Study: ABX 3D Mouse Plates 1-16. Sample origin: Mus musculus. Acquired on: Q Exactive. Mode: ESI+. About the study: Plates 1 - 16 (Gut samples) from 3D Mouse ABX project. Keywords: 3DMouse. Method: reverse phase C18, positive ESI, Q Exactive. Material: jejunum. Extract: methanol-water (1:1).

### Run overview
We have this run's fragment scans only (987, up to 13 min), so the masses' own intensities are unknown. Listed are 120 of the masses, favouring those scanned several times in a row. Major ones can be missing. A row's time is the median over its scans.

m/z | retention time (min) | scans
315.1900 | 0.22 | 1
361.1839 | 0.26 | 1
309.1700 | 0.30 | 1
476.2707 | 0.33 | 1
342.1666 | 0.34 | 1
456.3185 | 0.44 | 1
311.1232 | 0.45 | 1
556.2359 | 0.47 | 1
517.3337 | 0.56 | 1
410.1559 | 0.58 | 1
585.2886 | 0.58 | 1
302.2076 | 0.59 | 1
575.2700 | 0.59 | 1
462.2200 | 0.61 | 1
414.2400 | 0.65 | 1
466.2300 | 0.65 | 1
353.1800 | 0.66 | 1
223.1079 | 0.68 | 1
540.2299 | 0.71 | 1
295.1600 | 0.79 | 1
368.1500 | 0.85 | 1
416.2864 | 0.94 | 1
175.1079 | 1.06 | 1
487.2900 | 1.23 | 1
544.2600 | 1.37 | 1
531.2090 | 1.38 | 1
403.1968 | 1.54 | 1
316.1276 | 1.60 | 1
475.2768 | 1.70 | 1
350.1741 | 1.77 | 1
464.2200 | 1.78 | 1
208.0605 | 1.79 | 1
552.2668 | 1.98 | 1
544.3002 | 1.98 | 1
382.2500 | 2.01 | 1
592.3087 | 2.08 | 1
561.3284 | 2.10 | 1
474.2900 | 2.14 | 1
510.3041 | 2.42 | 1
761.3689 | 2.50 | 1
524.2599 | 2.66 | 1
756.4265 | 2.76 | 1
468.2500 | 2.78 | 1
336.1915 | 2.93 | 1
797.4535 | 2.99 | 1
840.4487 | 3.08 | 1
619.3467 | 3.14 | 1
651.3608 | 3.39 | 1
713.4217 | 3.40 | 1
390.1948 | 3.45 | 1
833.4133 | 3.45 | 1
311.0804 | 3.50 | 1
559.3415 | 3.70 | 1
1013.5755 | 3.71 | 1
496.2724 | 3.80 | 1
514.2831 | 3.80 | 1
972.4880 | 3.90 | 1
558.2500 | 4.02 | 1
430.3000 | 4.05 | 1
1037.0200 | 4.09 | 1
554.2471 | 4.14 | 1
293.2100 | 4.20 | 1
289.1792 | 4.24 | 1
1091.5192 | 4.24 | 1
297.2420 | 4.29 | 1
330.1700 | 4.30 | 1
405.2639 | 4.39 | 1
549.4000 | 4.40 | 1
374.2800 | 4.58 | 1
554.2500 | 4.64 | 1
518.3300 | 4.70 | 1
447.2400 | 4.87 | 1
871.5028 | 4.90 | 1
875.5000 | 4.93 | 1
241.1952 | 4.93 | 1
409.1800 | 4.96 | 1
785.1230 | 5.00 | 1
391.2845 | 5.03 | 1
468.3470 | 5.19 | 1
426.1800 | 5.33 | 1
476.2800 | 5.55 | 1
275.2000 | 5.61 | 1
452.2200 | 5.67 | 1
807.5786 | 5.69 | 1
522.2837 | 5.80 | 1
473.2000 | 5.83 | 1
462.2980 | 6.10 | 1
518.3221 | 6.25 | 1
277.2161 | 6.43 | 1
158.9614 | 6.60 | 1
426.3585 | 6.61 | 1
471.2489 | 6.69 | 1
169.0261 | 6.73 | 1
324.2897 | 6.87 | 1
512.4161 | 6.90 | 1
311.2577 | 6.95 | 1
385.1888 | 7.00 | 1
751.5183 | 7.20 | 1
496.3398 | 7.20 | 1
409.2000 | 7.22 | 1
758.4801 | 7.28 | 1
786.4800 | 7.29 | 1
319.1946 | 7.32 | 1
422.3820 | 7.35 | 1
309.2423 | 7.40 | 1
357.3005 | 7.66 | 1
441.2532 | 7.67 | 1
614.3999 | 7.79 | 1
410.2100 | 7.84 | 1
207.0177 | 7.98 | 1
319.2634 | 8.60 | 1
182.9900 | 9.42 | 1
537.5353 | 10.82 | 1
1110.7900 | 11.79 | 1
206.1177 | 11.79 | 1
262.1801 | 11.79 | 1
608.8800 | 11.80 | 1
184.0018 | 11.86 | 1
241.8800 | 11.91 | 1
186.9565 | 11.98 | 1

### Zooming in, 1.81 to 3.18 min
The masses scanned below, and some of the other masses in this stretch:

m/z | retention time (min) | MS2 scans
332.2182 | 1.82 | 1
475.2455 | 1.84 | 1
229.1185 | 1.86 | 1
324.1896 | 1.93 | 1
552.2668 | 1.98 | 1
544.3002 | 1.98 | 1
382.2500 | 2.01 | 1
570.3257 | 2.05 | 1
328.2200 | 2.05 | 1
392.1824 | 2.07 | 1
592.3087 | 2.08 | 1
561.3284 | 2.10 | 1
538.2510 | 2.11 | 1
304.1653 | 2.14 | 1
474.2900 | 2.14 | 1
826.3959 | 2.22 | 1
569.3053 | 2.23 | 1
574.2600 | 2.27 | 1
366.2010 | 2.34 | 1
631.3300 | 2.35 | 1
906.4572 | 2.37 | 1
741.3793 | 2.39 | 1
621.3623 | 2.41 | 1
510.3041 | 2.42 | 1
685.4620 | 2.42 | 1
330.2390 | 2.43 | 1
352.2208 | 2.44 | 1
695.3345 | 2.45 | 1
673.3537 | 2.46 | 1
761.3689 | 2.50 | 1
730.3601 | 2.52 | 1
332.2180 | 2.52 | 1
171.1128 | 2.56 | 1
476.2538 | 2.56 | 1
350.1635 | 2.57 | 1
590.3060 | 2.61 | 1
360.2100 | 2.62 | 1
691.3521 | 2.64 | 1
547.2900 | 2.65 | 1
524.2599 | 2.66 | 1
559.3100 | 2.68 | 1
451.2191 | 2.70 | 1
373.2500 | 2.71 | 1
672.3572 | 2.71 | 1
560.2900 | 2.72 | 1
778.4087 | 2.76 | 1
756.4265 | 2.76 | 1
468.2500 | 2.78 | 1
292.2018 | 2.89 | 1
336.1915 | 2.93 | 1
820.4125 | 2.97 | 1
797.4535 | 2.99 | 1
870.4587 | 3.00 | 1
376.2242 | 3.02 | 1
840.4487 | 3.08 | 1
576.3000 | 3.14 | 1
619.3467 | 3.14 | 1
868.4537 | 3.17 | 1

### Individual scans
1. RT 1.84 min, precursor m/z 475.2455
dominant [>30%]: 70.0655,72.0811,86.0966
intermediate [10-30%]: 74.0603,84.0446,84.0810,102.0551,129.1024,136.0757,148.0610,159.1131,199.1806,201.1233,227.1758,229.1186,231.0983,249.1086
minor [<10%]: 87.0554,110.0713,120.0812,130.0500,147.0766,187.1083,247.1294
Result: Small ions: 159.1131 C7H15N2O2+, 136.0757 C8H10NO+, 130.0500 C5H8NO3+, 102.0551 C4H8NO2+, 86.0966 C5H12N+, 84.0810 C5H10N+, 84.0446 C4H6NO+, 74.0603 C3H8NO+, 72.0811 C4H10N+, 70.0655 C4H8N+. Formula candidates: C25H35N2O7+ 0.09. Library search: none.

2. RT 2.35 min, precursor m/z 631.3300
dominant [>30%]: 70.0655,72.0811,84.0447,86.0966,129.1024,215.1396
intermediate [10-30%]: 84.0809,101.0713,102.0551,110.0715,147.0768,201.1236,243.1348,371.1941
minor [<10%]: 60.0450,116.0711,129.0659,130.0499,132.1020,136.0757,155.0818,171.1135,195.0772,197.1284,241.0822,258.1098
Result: Ion C27H47N6O11+, likely [M+H]+ of C27H46N6O11; structure open. A better scan would help confirm this. Confidence 0.88.
Annotated peaks:
- 371.1941: C16H27N4O6+
- 258.1098: C10H16N3O5+
- 241.0822: C10H13N2O5+
- 215.1396: C10H19N2O3+
- 201.1236: C9H17N2O3+
- 197.1284: C10H17N2O2+
- 195.0772: C9H11N2O3+
- 171.1135: C8H15N2O2+
- 155.0818: C7H11N2O2+
- 147.0768: C5H11N2O3+
- 136.0757: C8H10NO+
- 132.1020: C6H14NO2+
- 130.0499: C5H8NO3+
- 129.0659: C5H9N2O2+
- 116.0711: C5H10NO2+
- 110.0715: C5H8N3+
- 102.0551: C4H8NO2+
- 101.0713: C4H9N2O+
- 86.0966: C5H12N+
- 84.0809: C5H10N+
- 84.0447: C4H6NO+
- 72.0811: C4H10N+
- 70.0655: C4H8N+
- 60.0450: C2H6NO+

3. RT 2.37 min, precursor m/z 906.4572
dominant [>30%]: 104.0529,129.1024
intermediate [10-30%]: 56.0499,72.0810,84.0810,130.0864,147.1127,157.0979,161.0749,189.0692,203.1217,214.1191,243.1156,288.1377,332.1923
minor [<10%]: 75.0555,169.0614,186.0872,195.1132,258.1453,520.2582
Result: Small ions: 169.0614 C7H9N2O3+, 147.1127 C6H15N2O2+, 130.0864 C6H12NO2+, 84.0810 C5H10N+, 72.0810 C4H10N+, 56.0499 C3H6N+. Formula: undetermined. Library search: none.

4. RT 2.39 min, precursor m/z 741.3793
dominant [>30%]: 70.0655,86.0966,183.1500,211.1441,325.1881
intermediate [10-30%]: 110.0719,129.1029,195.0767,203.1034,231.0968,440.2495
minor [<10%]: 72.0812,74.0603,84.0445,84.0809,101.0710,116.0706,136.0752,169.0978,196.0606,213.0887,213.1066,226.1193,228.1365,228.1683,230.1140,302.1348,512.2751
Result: Best ion formula, uncertain: C32H53N8O12+. Confidence 0.71.
Annotated peaks:
- 512.2751: C28H38N3O6+
- 302.1348: C12H20N3O6+
- 231.0968: C7H13N5O4+•
- 230.1140: C9H16N3O4+
- 226.1193: C10H16N3O3+
- 213.0887: C10H9N6+
- 211.1441: C11H19N2O2+
- 196.0606: C9H10NO4+
- 195.0767: C9H11N2O3+
- 183.1500: C10H19N2O+
- 169.0978: C8H13N2O2+
- 136.0752: C8H10NO+
- 116.0706: C5H10NO2+
- 110.0719: C5H8N3+
- 101.0710: C4H9N2O+
- 86.0966: C5H12N+
- 84.0809: C5H10N+
- 84.0445: C4H6NO+
- 74.0603: C3H8NO+
- 72.0812: C4H10N+
- 70.0655: C4H8N+
Possible structures for C32H52N8O12 [M+H]+ (probability):
- 0.12 CC(C)CC(NC(=O)C1CCCN1C(=O)C(C)NC(=O)C(CCC(=O)O)NC(=O)C(N)C(C)O)C(=O)NC(CC(N)=O)C(=O)N1CCCC1C(=O)O (in silico)
- 0.88 other

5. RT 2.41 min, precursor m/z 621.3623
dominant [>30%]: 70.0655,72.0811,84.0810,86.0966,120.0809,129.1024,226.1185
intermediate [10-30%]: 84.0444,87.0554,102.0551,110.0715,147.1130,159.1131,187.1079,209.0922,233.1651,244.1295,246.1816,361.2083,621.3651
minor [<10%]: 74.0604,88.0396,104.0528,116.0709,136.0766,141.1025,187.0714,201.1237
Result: Ion C30H49N6O8+, likely [M+H]+ of C30H48N6O8; structure open. Confidence 0.89.
Annotated peaks:
- 621.3651: C30H49N6O8+ precursor
- 361.2083: C15H29N4O6+
- 246.1816: C11H24N3O3+
- 244.1295: C10H18N3O4+
- 233.1651: C14H21N2O+
- 226.1185: C10H16N3O3+
- 209.0922: C10H13N2O3+
- 201.1237: C9H17N2O3+
- 187.1079: C8H15N2O3+
- 187.0714: C7H11N2O4+
- 159.1131: C7H15N2O2+
- 147.1130: C6H15N2O2+
- 141.1025: C7H13N2O+
- 136.0766: C8H10NO+
- 120.0809: C8H10N+
- 116.0709: C5H10NO2+
- 110.0715: C5H8N3+
- 102.0551: C4H8NO2+
- 88.0396: C3H6NO2+
- 87.0554: C3H7N2O+
- 86.0966: C5H12N+
- 84.0810: C5H10N+
- 84.0444: C4H6NO+
- 74.0604: C3H8NO+
- 72.0811: C4H10N+
- 70.0655: C4H8N+

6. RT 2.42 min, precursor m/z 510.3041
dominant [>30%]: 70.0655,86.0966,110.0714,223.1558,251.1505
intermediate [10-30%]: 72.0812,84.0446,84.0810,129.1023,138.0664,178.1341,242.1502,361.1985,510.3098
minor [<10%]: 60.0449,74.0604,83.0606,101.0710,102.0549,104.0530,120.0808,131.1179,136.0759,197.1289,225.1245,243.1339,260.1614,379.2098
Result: Ion C23H40N7O6+, likely [M+H]+ of C23H39N7O6; structure open. Confidence 0.75.
Annotated peaks:
- 510.3098: C23H40N7O6+ precursor
- 379.2098: C17H27N6O4+
- 361.1985: C17H25N6O3+
- 251.1505: C12H19N4O2+
- 243.1339: C11H19N2O4+
- 242.1502: C11H20N3O3+
- 225.1245: C11H17N2O3+
- 223.1558: C11H19N4O+
- 197.1289: C10H17N2O2+
- 178.1341: C10H16N3+
- 138.0664: C6H8N3O+
- 136.0759: C8H10NO+
- 131.1179: C6H15N2O+
- 120.0808: C8H10N+
- 110.0714: C5H8N3+
- 102.0549: C4H8NO2+
- 101.0710: C4H9N2O+
- 86.0966: C5H12N+
- 84.0810: C5H10N+
- 84.0446: C4H6NO+
- 83.0606: C4H7N2+
- 74.0604: C3H8NO+
- 72.0812: C4H10N+
- 70.0655: C4H8N+
- 60.0449: C2H6NO+

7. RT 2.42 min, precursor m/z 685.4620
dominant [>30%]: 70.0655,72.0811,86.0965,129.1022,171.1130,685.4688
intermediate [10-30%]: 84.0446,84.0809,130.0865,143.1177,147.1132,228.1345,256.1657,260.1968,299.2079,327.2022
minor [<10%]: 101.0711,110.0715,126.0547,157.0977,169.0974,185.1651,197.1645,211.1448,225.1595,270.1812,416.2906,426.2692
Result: Ion C32H61N8O8+, likely [M+H]+ of C32H60N8O8; structure open. Confidence 0.82.
Annotated peaks:
- 685.4688: C32H61N8O8+ precursor
- 416.2906: C24H38N3O3+
- 299.2079: C14H27N4O3+
- 270.1812: C13H24N3O3+
- 260.1968: C12H26N3O3+
- 256.1657: C12H22N3O3+
- 228.1345: C10H18N3O3+
- 225.1595: C12H21N2O2+
- 211.1448: C11H19N2O2+
- 197.1645: C11H21N2O+
- 185.1651: C10H21N2O+
- 171.1130: C8H15N2O2+
- 169.0974: C8H13N2O2+
- 157.0977: C7H13N2O2+
- 147.1132: C6H15N2O2+
- 143.1177: C7H15N2O+
- 130.0865: C6H12NO2+
- 126.0547: C6H8NO2+
- 110.0715: C5H8N3+
- 101.0711: C4H9N2O+
- 86.0965: C5H12N+
- 84.0809: C5H10N+
- 84.0446: C4H6NO+
- 72.0811: C4H10N+
- 70.0655: C4H8N+

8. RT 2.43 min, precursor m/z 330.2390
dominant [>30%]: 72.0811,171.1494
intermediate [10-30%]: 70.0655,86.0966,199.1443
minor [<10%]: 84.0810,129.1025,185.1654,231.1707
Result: Ion C16H32N3O4+, likely [M+H]+ of C16H31N3O4; structure open. Confidence 0.98.
Annotated peaks:
- 231.1707: C11H23N2O3+ (loss of C5H9NO)
- 199.1443: C10H19N2O2+
- 185.1654: C10H21N2O+
- 171.1494: C9H19N2O+
- 86.0966: C5H12N+
- 84.0810: C5H10N+
- 72.0811: C4H10N+
- 70.0655: C4H8N+
Possible structures for C16H31N3O4 [M+H]+ (probability):
- 0.29 Val-Val-Leu, CC(C)CC(NC(=O)C(NC(=O)C(N)C(C)C)C(C)C)C(=O)O
- 0.18 Val-Val-Ile, CCC(C)C(NC(=O)C(NC(=O)C(N)C(C)C)C(C)C)C(=O)O
- 0.53 other

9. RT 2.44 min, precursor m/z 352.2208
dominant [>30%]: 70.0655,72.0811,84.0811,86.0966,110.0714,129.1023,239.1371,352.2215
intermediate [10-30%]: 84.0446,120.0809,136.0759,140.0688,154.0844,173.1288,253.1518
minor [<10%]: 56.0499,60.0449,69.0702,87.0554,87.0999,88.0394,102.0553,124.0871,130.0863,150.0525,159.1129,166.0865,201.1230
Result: Appears at about the same time as scan 8, and together they fit one molecule, C16H31N3O4, as [M+H]+ there and [M+Na]+ here. So this ion is probably C16H31N3NaO4+.
Annotated peaks:
- 352.2215: C16H31N3NaO4+ precursor
- 253.1518: C11H22N2NaO3+ (loss of C5H9NO)
- 239.1371: C10H20N2NaO3+
- 201.1230: C9H17N2O3+
- 173.1288: C8H17N2O2+
- 166.0865: C9H12NO2+
- 159.1129: C7H15N2O2+
- 154.0844: C6H13NNaO2+
- 150.0525: C6H9NNaO2+
- 140.0688: C5H11NNaO2+
- 136.0759: C8H10NO+
- 130.0863: C6H12NO2+
- 124.0871: C6H10N3+
- 120.0809: C8H10N+
- 110.0714: C5H8N3+
- 102.0553: C4H8NO2+
- 88.0394: C3H6NO2+
- 87.0554: C3H7N2O+
- 86.0966: C5H12N+
- 84.0811: C5H10N+
- 84.0446: C4H6NO+
- 72.0811: C4H10N+
- 70.0655: C4H8N+
- 69.0702: C5H9+
- 60.0449: C2H6NO+
- 56.0499: C3H6N+
Possible structures for C16H31N3O4 [M+Na]+ (probability):
- 0.10 Val-Val-Ile, CCC(C)C(NC(=O)C(NC(=O)C(N)C(C)C)C(C)C)C(=O)O
- 0.03 Val-Val-Leu, CC(C)CC(NC(=O)C(NC(=O)C(N)C(C)C)C(C)C)C(=O)O
- 0.87 other

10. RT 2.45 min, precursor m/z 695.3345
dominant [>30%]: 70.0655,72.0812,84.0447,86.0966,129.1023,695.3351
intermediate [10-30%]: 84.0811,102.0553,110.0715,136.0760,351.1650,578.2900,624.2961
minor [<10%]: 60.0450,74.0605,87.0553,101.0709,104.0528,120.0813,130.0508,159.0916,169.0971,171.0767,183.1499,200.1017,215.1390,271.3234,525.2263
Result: Best ion formula, uncertain: C28H48N8NaO11+. This ion alone may not settle the call. Confidence 0.62.
Annotated peaks:
- 695.3351: C28H48N8NaO11+ precursor
- 624.2961: C25H43N7NaO10+ (loss of C3H5NO)
- 578.2900: C24H41N7NaO8+
- 215.1390: C10H19N2O3+
- 183.1499: C10H19N2O+
- 171.0767: C7H11N2O3+
- 169.0971: C8H13N2O2+
- 159.0916: C10H11N2+
- 136.0760: C8H10NO+
- 130.0508: C5H8NO3+
- 120.0813: C8H10N+
- 110.0715: C5H8N3+
- 102.0553: C4H8NO2+
- 101.0709: C4H9N2O+
- 87.0553: C3H7N2O+
- 86.0966: C5H12N+
- 84.0811: C5H10N+
- 84.0447: C4H6NO+
- 74.0605: C3H8NO+
- 72.0812: C4H10N+
- 70.0655: C4H8N+
- 60.0450: C2H6NO+

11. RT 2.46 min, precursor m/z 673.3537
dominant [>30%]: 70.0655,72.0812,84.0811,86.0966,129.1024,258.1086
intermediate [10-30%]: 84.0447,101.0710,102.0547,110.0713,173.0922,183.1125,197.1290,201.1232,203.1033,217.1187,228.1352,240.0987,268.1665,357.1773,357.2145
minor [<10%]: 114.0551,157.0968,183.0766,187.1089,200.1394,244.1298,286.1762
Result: Best ion formula, uncertain: C28H49N8O11+. A better scan would help confirm this. Confidence 0.61.
Annotated peaks:
- 286.1762: C13H24N3O4+
- 268.1665: C13H22N3O3+
- 258.1086: C10H16N3O5+
- 228.1352: C10H18N3O3+
- 217.1187: C9H17N2O4+
- 201.1232: C9H17N2O3+
- 200.1394: C9H18N3O2+
- 197.1290: C10H17N2O2+
- 187.1089: C8H15N2O3+
- 183.1125: C9H15N2O2+
- 183.0766: C8H11N2O3+
- 173.0922: C7H13N2O3+
- 157.0968: C7H13N2O2+
- 114.0551: C5H8NO2+
- 110.0713: C5H8N3+
- 102.0547: C4H8NO2+
- 101.0710: C4H9N2O+
- 86.0966: C5H12N+
- 84.0811: C5H10N+
- 84.0447: C4H6NO+
- 72.0812: C4H10N+
- 70.0655: C4H8N+

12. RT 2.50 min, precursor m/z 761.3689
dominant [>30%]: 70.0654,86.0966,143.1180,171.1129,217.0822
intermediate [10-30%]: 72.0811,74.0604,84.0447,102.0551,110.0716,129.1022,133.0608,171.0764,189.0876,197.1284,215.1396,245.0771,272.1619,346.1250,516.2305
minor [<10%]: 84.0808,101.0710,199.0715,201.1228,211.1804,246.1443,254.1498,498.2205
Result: Ion C31H53N8O14+, likely [M+H]+ of C31H52N8O14; structure open. Confidence 0.88.
Annotated peaks:
- 254.1498: C12H20N3O3+
- 246.1443: C10H20N3O4+
- 245.0771: C9H13N2O6+
- 217.0822: C8H13N2O5+
- 215.1396: C10H19N2O3+
- 211.1804: C12H23N2O+
- 201.1228: C9H17N2O3+
- 199.0715: C8H11N2O4+
- 197.1284: C10H17N2O2+
- 189.0876: C7H13N2O4+
- 171.1129: C8H15N2O2+
- 171.0764: C7H11N2O3+
- 143.1180: C7H15N2O+
- 133.0608: C4H9N2O3+
- 110.0716: C5H8N3+
- 102.0551: C4H8NO2+
- 101.0710: C4H9N2O+
- 86.0966: C5H12N+
- 84.0808: C5H10N+
- 84.0447: C4H6NO+
- 74.0604: C3H8NO+
- 72.0811: C4H10N+
- 70.0654: C4H8N+

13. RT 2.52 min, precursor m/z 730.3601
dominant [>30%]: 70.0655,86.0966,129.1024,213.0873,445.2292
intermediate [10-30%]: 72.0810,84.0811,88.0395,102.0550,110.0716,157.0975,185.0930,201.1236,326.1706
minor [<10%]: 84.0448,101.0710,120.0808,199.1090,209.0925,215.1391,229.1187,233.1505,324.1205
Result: Small ions: 157.0975 C7H13N2O2+, 120.0808 C8H10N+, 110.0716 C5H8N3+, 102.0550 C4H8NO2+, 88.0395 C3H6NO2+, 86.0966 C5H12N+, 84.0811 C5H10N+, 84.0448 C4H6NO+, 72.0810 C4H10N+, 70.0655 C4H8N+. Formula candidates: C30H56N3O17+ 0.09. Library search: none.

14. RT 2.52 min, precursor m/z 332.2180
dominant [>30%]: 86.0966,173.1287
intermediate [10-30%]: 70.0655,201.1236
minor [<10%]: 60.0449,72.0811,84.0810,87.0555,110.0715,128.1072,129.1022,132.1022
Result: Ion C15H30N3O5+, likely [M+H]+ of C15H29N3O5; structure open. Confidence 0.97. Likely class: Carboxylic acids and derivatives.
Annotated peaks:
- 201.1236: C9H17N2O3+
- 173.1287: C8H17N2O2+
- 132.1022: C6H14NO2+
- 128.1072: C7H14NO+
- 110.0715: C5H8N3+
- 87.0555: C3H7N2O+
- 86.0966: C5H12N+
- 84.0810: C5H10N+
- 72.0811: C4H10N+
- 70.0655: C4H8N+
- 60.0449: C2H6NO+
Possible structures for C15H29N3O5 [M+H]+ (probability):
- 0.16 Ser-Ile-Ile, CCC(C)C(NC(=O)C(NC(=O)C(N)CO)C(C)CC)C(=O)O
- 0.10 Ser-Ile-Leu, CCC(C)C(NC(=O)C(N)CO)C(=O)NC(CC(C)C)C(=O)O
- 0.04 Ser-Leu-Leu, CC(C)CC(NC(=O)C(CC(C)C)NC(=O)C(N)CO)C(=O)O
- 0.04 Ser-Leu-Ile, CCC(C)C(NC(=O)C(CC(C)C)NC(=O)C(N)CO)C(=O)O
- 0.66 other

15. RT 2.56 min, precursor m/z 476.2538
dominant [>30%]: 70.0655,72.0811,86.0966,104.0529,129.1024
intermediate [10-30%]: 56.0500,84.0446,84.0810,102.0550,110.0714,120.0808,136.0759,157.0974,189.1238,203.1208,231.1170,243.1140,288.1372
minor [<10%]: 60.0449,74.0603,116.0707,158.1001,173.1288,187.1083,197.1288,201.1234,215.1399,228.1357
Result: Best ion formula, uncertain: C20H38N5O6S+. Confidence 0.55.
Annotated peaks:
- 288.1372: C12H22N3O3S+
- 243.1140: C14H15N2O2+
- 215.1399: C10H19N2O3+
- 203.1208: C9H19N2OS+
- 201.1234: C9H17N2O3+
- 197.1288: C10H17N2O2+
- 189.1238: C8H17N2O3+
- 187.1083: C8H15N2O3+
- 173.1288: C8H17N2O2+
- 157.0974: C7H13N2O2+
- 136.0759: C8H10NO+
- 120.0808: C8H10N+
- 116.0707: C5H10NO2+
- 110.0714: C5H8N3+
- 104.0529: C4H10NS+
- 102.0550: C4H8NO2+
- 86.0966: C5H12N+
- 84.0810: C5H10N+
- 84.0446: C4H6NO+
- 74.0603: C3H8NO+
- 72.0811: C4H10N+
- 70.0655: C4H8N+
- 60.0449: C2H6NO+
- 56.0500: C3H6N+

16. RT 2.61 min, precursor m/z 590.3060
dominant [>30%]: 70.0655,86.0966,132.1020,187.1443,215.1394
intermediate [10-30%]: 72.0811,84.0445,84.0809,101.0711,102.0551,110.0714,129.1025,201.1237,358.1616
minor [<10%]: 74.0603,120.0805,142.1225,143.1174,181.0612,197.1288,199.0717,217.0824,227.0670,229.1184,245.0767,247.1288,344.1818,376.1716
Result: Small ions: 132.1020 C6H14NO2+, 120.0805 C8H10N+, 110.0714 C5H8N3+, 102.0551 C4H8NO2+, 101.0711 C4H9N2O+, 86.0966 C5H12N+, 84.0809 C5H10N+, 84.0445 C4H6NO+, 74.0603 C3H8NO+, 72.0811 C4H10N+, 70.0655 C4H8N+. Formula: undetermined. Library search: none.

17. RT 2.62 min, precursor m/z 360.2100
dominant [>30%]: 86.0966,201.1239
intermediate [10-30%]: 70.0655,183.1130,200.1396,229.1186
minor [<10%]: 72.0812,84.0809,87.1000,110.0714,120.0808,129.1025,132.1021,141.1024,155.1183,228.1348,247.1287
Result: Small ions: 155.1183 C8H15N2O+, 132.1021 C6H14NO2+, 86.0966 C5H12N+, 84.0809 C5H10N+, 72.0812 C4H10N+, 70.0655 C4H8N+. Formula: undetermined. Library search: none.

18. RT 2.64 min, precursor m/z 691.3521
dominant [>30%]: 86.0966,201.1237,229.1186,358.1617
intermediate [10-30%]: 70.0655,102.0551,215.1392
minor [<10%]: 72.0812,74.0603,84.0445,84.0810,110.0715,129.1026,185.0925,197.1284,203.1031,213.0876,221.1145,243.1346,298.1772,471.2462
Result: Ion C29H51N6O13+, likely [M+H]+ of C29H50N6O13; structure open. Confidence 0.82.
Annotated peaks:
- 358.1617: C15H24N3O7+
- 298.1772: C14H24N3O4+
- 229.1186: C10H17N2O4+
- 215.1392: C10H19N2O3+
- 213.0876: C9H13N2O4+
- 203.1031: C8H15N2O4+
- 201.1237: C9H17N2O3+
- 197.1284: C10H17N2O2+
- 185.0925: C8H13N2O3+
- 110.0715: C5H8N3+
- 102.0551: C4H8NO2+
- 86.0966: C5H12N+
- 84.0810: C5H10N+
- 84.0445: C4H6NO+
- 74.0603: C3H8NO+
- 72.0812: C4H10N+
- 70.0655: C4H8N+

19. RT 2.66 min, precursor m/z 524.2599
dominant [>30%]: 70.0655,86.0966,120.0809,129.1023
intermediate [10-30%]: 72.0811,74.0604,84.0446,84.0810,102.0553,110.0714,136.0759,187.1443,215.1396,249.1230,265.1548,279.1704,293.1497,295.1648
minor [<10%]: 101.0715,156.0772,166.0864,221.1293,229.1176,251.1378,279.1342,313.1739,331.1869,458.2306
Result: Best ion formula, uncertain: C25H38N3O9+. This ion alone may not settle the call. Confidence 0.85.
Annotated peaks:
- 458.2306: C24H32N3O6+
- 331.1869: C15H27N2O6+
- 295.1648: C15H23N2O4+
- 293.1497: C15H21N2O4+
- 279.1704: C15H23N2O3+
- 279.1342: C14H19N2O4+
- 265.1548: C14H21N2O3+
- 249.1230: C13H17N2O3+
- 221.1293: C12H17N2O2+
- 215.1396: C10H19N2O3+
- 187.1443: C9H19N2O2+
- 166.0864: C9H12NO2+
- 156.0772: C6H10N3O2+
- 136.0759: C8H10NO+
- 120.0809: C8H10N+
- 110.0714: C5H8N3+
- 102.0553: C4H8NO2+
- 101.0715: C4H9N2O+
- 86.0966: C5H12N+
- 84.0810: C5H10N+
- 84.0446: C4H6NO+
- 74.0604: C3H8NO+
- 72.0811: C4H10N+
- 70.0655: C4H8N+

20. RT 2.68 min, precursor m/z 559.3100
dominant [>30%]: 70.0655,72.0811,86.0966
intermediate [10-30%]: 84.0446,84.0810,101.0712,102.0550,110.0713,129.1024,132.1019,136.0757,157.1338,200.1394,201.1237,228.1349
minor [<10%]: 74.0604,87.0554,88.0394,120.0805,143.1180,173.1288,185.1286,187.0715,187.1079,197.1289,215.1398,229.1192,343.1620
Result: Best ion formula, uncertain: C24H43N6O9+. This ion alone may not settle the call. Confidence 0.57.
Annotated peaks:
- 343.1620: C14H23N4O6+
- 228.1349: C10H18N3O3+
- 215.1398: C10H19N2O3+
- 201.1237: C9H17N2O3+
- 200.1394: C9H18N3O2+
- 197.1289: C10H17N2O2+
- 187.1079: C8H15N2O3+
- 187.0715: C7H11N2O4+
- 185.1286: C9H17N2O2+
- 173.1288: C8H17N2O2+
- 157.1338: C8H17N2O+
- 143.1180: C7H15N2O+
- 136.0757: C8H10NO+
- 132.1019: C6H14NO2+
- 120.0805: C8H10N+
- 110.0713: C5H8N3+
- 102.0550: C4H8NO2+
- 101.0712: C4H9N2O+
- 88.0394: C3H6NO2+
- 87.0554: C3H7N2O+
- 86.0966: C5H12N+
- 84.0810: C5H10N+
- 84.0446: C4H6NO+
- 74.0604: C3H8NO+
- 72.0811: C4H10N+
- 70.0655: C4H8N+

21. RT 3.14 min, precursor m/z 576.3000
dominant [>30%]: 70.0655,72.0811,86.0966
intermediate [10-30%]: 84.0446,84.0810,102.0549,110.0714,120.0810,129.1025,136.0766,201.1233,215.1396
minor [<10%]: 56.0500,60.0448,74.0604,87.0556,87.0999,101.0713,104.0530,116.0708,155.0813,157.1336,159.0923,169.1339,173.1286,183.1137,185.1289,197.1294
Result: Best ion formula, uncertain: C23H42N7O10+. The call may need more than this one scan. Confidence 0.68.
Annotated peaks:
- 215.1396: C10H19N2O3+
- 201.1233: C9H17N2O3+
- 197.1294: C10H17N2O2+
- 185.1289: C9H17N2O2+
- 183.1137: C9H15N2O2+
- 173.1286: C8H17N2O2+
- 169.1339: C9H17N2O+
- 159.0923: C10H11N2+
- 157.1336: C8H17N2O+
- 155.0813: C7H11N2O2+
- 136.0766: C8H10NO+
- 120.0810: C8H10N+
- 116.0708: C5H10NO2+
- 110.0714: C5H8N3+
- 102.0549: C4H8NO2+
- 101.0713: C4H9N2O+
- 87.0556: C3H7N2O+
- 86.0966: C5H12N+
- 84.0810: C5H10N+
- 84.0446: C4H6NO+
- 74.0604: C3H8NO+
- 72.0811: C4H10N+
- 70.0655: C4H8N+
- 60.0448: C2H6NO+
- 56.0500: C3H6N+

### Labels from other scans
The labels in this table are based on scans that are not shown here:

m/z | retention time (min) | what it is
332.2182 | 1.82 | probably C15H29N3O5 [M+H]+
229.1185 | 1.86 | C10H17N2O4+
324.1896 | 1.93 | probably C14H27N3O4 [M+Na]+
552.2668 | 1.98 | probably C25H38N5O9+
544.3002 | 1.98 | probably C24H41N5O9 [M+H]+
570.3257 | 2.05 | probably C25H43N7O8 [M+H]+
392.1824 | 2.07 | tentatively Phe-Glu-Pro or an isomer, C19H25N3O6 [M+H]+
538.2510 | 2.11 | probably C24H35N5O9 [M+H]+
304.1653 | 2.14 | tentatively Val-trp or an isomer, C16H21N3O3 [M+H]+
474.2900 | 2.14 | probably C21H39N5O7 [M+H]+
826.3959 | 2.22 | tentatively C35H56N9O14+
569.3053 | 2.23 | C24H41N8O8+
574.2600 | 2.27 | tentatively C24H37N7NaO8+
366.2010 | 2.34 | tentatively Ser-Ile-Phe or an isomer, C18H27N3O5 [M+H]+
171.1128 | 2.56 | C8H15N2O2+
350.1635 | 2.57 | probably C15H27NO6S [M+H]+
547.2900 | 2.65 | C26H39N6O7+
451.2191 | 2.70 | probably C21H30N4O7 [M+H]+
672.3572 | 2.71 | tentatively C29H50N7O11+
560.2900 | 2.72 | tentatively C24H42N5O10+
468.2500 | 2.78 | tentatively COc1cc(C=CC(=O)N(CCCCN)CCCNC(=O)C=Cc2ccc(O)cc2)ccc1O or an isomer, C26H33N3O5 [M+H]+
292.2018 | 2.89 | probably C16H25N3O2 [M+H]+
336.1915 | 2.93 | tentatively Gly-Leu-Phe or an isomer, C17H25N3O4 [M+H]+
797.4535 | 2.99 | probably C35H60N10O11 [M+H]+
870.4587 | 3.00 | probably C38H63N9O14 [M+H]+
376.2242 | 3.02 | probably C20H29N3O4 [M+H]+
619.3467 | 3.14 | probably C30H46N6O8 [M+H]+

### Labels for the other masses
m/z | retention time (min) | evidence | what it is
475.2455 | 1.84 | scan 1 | no label
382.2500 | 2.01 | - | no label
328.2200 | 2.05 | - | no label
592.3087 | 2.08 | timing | probably [M+Na]+ of the molecule that gives 570.3257 (C25H43N7O8)
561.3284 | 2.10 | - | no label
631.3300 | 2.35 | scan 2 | probably C27H46N6O11 [M+H]+
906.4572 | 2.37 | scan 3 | no label
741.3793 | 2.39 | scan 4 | tentatively C32H53N8O12+
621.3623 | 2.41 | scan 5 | probably C30H48N6O8 [M+H]+
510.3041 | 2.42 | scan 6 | probably C23H39N7O6 [M+H]+
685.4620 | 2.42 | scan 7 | probably C32H60N8O8 [M+H]+
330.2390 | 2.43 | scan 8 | probably C16H31N3O4 [M+H]+
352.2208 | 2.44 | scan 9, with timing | probably [M+Na]+ of the molecule that gives 330.2390 (C16H31N3O4)
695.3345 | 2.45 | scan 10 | tentatively C28H48N8NaO11+
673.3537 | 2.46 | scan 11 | tentatively C28H49N8O11+
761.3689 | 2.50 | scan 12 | probably C31H52N8O14 [M+H]+
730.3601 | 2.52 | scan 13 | no label
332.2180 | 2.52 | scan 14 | probably C15H29N3O5 [M+H]+
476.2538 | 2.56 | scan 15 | tentatively C20H38N5O6S+
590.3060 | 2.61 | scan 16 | no label
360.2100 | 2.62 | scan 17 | no label
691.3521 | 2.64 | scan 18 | probably C29H50N6O13 [M+H]+
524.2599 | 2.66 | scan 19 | tentatively C25H38N3O9+
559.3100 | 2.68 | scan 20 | tentatively C24H43N6O9+
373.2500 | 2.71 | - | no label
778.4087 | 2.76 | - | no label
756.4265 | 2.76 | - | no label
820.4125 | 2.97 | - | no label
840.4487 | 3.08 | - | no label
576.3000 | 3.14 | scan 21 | tentatively C23H42N7O10+
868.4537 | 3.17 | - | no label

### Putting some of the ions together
- At 2.05 min, 2 masses probably come from one molecule, C25H43N7O8: 570.3257 [M+H]+ and 592.3087 [M+Na]+.
- At 2.43 min, 2 masses probably come from one molecule, C16H31N3O4: 330.2390 [M+H]+ and 352.2208 [M+Na]+.